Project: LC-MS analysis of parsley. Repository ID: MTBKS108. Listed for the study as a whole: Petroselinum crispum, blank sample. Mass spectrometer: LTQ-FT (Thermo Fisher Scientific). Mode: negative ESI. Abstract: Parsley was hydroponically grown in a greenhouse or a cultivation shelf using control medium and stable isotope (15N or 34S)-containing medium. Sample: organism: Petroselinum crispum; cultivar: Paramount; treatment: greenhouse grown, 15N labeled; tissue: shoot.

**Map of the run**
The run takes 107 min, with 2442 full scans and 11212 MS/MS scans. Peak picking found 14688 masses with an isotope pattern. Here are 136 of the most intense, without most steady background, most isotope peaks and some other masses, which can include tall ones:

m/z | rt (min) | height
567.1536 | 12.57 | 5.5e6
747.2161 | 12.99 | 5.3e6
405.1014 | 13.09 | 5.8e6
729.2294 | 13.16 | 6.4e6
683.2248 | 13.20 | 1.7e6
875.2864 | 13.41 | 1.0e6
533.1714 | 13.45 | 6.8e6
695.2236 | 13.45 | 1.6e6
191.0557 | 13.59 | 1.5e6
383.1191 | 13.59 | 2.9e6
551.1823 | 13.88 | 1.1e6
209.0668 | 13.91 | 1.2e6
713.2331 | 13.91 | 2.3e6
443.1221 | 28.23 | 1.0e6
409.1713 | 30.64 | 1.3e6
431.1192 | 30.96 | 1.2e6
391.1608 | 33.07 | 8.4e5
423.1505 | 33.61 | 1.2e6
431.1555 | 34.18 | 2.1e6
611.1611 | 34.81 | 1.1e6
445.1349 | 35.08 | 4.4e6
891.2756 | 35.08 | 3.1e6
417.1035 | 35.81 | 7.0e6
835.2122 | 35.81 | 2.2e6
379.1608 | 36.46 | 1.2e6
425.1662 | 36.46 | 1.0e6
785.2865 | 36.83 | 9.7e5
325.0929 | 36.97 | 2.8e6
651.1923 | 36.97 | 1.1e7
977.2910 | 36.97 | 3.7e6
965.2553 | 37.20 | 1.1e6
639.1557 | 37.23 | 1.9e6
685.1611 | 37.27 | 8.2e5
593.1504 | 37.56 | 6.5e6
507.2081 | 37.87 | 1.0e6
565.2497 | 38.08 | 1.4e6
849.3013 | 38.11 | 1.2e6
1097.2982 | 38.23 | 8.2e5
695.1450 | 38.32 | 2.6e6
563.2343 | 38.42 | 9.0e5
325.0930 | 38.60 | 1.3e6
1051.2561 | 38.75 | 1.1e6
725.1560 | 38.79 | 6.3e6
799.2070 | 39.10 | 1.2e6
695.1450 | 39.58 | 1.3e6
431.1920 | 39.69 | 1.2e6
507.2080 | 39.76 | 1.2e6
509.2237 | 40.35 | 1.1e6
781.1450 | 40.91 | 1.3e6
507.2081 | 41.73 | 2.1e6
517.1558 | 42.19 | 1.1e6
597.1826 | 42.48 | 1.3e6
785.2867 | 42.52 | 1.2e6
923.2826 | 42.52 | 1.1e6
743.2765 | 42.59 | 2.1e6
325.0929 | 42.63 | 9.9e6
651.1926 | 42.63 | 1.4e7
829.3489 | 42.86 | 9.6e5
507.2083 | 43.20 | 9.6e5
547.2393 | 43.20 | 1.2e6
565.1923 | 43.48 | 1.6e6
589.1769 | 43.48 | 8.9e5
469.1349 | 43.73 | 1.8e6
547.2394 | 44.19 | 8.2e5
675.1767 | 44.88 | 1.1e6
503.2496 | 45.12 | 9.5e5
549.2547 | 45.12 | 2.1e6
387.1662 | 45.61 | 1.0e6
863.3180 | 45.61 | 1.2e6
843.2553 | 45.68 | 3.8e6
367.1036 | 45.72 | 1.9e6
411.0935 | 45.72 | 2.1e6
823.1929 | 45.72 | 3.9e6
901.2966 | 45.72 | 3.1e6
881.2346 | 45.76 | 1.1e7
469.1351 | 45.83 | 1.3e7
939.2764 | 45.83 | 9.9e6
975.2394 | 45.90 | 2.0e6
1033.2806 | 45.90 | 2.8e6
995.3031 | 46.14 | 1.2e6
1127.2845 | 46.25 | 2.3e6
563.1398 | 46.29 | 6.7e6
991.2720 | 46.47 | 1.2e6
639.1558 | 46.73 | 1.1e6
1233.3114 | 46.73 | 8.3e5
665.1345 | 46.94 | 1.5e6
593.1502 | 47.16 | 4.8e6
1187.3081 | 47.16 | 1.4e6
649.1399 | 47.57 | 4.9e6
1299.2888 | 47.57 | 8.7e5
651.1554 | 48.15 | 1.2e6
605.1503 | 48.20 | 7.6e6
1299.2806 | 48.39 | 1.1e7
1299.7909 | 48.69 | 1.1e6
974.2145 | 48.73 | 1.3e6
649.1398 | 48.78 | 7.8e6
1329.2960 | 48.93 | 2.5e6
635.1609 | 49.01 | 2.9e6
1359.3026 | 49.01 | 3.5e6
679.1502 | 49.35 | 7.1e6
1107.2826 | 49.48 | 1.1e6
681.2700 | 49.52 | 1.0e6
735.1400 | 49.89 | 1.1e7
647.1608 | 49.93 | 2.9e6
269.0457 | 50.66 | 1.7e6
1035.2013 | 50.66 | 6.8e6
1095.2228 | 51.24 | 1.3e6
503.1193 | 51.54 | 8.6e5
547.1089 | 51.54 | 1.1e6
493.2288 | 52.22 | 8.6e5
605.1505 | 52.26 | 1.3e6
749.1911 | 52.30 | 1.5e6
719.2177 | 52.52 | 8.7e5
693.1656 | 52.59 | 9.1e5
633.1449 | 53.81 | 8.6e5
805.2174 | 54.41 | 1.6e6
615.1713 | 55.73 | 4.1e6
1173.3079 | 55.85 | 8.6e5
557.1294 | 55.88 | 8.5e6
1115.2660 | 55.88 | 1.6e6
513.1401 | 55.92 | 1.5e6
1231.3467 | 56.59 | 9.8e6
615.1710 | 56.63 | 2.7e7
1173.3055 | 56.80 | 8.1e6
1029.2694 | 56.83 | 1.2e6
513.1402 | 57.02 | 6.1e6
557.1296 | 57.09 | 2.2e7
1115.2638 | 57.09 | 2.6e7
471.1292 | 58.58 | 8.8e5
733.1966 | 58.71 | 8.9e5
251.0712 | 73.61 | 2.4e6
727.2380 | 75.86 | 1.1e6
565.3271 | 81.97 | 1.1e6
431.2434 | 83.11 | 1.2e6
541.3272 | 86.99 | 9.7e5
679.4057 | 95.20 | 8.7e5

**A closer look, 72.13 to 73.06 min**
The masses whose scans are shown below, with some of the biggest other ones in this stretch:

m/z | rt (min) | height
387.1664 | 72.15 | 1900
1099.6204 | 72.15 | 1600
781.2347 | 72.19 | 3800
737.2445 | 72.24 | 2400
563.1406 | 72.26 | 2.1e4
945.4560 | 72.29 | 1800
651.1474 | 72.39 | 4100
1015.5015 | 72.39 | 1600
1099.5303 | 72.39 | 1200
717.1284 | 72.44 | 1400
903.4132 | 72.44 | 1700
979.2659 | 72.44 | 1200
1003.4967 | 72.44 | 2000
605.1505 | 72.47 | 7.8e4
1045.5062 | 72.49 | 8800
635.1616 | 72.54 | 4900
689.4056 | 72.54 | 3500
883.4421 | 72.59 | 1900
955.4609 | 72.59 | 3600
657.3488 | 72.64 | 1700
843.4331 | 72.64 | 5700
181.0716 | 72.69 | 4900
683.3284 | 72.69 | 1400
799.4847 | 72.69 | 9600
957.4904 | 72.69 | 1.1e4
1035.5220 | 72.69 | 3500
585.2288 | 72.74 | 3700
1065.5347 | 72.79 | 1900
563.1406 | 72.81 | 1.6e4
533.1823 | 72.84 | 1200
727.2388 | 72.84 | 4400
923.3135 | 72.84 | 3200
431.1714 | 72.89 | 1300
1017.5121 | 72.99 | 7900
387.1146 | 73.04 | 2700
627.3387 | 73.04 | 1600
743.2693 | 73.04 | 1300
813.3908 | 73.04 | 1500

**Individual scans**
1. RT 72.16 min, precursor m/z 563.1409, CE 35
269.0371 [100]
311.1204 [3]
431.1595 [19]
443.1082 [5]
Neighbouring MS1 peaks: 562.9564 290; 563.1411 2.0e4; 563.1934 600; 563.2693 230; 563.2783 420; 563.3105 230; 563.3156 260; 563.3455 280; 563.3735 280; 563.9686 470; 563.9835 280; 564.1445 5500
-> Best ion formula, uncertain: C26H27O14-. A better scan would help confirm this.

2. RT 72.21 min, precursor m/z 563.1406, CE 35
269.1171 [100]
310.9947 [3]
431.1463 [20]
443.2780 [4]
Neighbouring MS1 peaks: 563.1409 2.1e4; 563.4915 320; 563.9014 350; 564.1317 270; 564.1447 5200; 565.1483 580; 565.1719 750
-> Best ion formula, uncertain: C26H27O14-. A better scan would help confirm this.

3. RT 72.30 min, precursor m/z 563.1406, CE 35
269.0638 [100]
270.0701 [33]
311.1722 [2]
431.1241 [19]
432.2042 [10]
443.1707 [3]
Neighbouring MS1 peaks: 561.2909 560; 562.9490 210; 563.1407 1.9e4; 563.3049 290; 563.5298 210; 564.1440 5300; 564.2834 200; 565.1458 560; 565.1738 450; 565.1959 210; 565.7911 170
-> Best ion formula, uncertain: C26H27O14-. A better scan would help confirm this. Some main peaks are unassigned, so the spectrum may be mixed.

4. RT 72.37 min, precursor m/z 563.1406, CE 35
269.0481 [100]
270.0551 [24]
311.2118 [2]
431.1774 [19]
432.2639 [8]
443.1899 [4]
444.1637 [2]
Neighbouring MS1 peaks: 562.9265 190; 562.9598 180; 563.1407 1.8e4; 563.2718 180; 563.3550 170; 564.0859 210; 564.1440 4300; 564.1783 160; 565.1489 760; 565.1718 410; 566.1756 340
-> Best ion formula, uncertain: C26H27O14-. A better scan would help confirm this.

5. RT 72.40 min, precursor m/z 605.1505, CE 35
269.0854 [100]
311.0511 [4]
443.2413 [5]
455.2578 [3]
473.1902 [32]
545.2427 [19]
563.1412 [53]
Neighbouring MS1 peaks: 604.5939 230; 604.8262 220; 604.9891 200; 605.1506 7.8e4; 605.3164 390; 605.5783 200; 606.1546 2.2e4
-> Best ion formula, uncertain: C28H29O15-. A better scan would help confirm this.

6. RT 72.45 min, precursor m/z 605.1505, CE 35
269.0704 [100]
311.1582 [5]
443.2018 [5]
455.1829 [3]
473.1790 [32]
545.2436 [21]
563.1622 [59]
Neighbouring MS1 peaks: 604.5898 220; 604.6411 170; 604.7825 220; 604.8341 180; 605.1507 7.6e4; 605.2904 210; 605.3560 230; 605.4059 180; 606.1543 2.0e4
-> Best ion formula, uncertain: C28H29O15-. A better scan would help confirm this. Some main peaks are unassigned, so the spectrum may be mixed.

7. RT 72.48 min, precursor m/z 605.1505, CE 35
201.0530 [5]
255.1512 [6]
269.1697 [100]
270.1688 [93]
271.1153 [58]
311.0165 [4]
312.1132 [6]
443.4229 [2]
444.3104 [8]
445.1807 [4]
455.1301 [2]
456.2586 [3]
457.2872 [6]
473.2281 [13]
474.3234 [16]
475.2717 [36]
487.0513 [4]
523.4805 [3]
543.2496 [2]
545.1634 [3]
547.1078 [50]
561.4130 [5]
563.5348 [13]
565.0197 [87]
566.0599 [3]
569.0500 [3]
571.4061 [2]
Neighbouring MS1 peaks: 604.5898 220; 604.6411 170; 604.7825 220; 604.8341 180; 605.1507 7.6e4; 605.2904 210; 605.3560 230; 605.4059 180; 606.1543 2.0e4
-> Best ion formula, uncertain: C28H29O15-. A better scan would help confirm this. Some main peaks are unassigned, so the spectrum may be mixed.

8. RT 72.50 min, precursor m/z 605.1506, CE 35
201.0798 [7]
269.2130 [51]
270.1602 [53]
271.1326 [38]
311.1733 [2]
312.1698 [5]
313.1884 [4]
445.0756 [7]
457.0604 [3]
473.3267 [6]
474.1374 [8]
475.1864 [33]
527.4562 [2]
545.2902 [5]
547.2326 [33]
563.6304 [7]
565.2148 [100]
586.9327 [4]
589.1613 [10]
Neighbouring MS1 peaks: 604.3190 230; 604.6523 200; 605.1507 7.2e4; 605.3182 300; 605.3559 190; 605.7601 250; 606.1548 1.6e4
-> Best ion formula, uncertain: C28H29O15-. A better scan would help confirm this. Some main peaks are unassigned, so the spectrum may be mixed.

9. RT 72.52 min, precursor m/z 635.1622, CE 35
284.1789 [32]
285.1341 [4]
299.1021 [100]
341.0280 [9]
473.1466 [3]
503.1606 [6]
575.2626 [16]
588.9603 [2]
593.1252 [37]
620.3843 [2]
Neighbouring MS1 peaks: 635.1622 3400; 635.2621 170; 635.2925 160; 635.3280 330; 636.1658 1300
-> Formula candidates: C37H26F3N2O3S-, score 0.38.

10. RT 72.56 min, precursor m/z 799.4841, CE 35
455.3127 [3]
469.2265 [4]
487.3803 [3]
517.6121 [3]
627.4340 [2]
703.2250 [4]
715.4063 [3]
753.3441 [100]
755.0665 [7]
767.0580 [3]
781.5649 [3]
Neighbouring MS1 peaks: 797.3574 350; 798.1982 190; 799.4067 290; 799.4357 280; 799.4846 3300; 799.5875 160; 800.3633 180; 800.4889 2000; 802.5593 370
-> Best ion formula, uncertain: C42H71O14-. A better scan would help confirm this. Some main peaks are unassigned, so the spectrum may be mixed.

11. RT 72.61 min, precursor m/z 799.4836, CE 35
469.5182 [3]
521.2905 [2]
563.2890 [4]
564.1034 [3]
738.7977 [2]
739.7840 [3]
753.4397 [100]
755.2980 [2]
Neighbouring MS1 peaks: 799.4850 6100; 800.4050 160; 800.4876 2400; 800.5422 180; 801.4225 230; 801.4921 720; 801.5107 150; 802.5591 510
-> Best ion formula, uncertain: C42H71O14-.

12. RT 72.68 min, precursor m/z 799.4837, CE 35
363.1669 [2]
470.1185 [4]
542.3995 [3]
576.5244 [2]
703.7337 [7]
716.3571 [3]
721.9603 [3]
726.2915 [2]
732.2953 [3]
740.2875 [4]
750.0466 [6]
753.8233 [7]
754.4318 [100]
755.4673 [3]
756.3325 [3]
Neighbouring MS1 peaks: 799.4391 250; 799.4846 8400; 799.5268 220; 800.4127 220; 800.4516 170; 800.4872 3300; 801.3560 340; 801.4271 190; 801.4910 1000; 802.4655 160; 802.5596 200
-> Best ion formula, uncertain: C42H71O14-. Some main peaks are unassigned, so the spectrum may be mixed.

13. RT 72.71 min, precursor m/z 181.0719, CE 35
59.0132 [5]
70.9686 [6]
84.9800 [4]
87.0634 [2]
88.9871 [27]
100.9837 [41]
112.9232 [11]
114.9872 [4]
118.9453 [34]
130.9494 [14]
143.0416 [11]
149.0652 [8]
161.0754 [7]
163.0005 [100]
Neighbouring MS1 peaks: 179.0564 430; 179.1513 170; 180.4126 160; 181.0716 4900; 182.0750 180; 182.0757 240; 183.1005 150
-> Best ion formula, uncertain: C6H13O6-. Some main peaks are unassigned, so the spectrum may be mixed.

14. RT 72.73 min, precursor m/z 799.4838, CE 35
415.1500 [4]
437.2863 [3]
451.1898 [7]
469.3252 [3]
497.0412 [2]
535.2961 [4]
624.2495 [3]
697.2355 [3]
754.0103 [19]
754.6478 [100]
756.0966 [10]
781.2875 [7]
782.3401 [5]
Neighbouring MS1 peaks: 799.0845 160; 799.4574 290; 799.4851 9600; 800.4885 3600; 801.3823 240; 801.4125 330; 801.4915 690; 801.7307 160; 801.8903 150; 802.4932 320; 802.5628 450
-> Best ion formula, uncertain: C42H71O14-. A better scan would help confirm this. Some main peaks are unassigned, so the spectrum may be mixed.

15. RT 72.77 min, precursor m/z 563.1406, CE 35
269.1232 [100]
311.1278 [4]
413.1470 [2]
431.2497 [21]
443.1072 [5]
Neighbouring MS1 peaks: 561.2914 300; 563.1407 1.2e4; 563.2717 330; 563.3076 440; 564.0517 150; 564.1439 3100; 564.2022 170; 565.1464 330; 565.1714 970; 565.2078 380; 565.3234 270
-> The ion is C26H27O14-. A better scan would help confirm this.

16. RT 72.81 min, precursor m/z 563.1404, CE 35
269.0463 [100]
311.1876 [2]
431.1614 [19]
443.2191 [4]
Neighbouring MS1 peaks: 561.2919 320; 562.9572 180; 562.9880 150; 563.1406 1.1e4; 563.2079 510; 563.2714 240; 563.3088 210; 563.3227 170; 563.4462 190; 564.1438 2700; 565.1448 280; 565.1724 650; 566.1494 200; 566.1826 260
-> C26H27O14-; most likely C26H28O14 as [M-H]-. No structure assigned.
Peaks:
  269.0463: C15H9O5-

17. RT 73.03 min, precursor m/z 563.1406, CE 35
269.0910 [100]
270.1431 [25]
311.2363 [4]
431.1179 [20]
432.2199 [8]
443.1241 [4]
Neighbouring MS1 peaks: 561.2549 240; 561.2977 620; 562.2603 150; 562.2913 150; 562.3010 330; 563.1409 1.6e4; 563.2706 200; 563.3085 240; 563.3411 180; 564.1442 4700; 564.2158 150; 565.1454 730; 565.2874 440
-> Best ion formula, uncertain: C26H27O14-. A better scan would help confirm this. Some main peaks are unassigned, so the spectrum may be mixed.

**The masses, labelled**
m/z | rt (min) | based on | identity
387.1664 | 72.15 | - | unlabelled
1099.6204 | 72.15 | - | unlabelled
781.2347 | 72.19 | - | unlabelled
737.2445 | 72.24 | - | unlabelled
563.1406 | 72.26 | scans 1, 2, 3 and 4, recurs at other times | tentatively C26H27O14- (perhaps background, or a peak's tail)
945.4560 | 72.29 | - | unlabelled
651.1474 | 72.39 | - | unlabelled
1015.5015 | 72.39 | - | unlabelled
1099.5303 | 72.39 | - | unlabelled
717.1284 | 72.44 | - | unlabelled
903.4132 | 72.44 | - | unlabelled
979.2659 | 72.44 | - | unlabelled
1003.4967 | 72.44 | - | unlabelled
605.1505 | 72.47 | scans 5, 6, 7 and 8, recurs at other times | tentatively C28H29O15- (perhaps background, or a peak's tail)
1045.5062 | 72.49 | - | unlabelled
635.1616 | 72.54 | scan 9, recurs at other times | unlabelled (perhaps background, or a peak's tail)
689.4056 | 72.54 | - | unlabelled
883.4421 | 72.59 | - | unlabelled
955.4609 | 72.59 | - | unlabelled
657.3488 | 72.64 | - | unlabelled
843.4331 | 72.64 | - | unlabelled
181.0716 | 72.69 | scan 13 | tentatively C6H13O6- (the spectrum may be mixed)
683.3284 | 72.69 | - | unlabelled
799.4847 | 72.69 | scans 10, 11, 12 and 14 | tentatively C42H71O14- (the spectrum may be mixed)
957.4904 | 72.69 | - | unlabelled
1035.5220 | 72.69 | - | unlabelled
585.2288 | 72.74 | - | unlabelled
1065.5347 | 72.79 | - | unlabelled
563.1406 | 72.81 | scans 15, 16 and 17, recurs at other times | probably C26H28O14 [M-H]- (perhaps background, or a peak's tail)
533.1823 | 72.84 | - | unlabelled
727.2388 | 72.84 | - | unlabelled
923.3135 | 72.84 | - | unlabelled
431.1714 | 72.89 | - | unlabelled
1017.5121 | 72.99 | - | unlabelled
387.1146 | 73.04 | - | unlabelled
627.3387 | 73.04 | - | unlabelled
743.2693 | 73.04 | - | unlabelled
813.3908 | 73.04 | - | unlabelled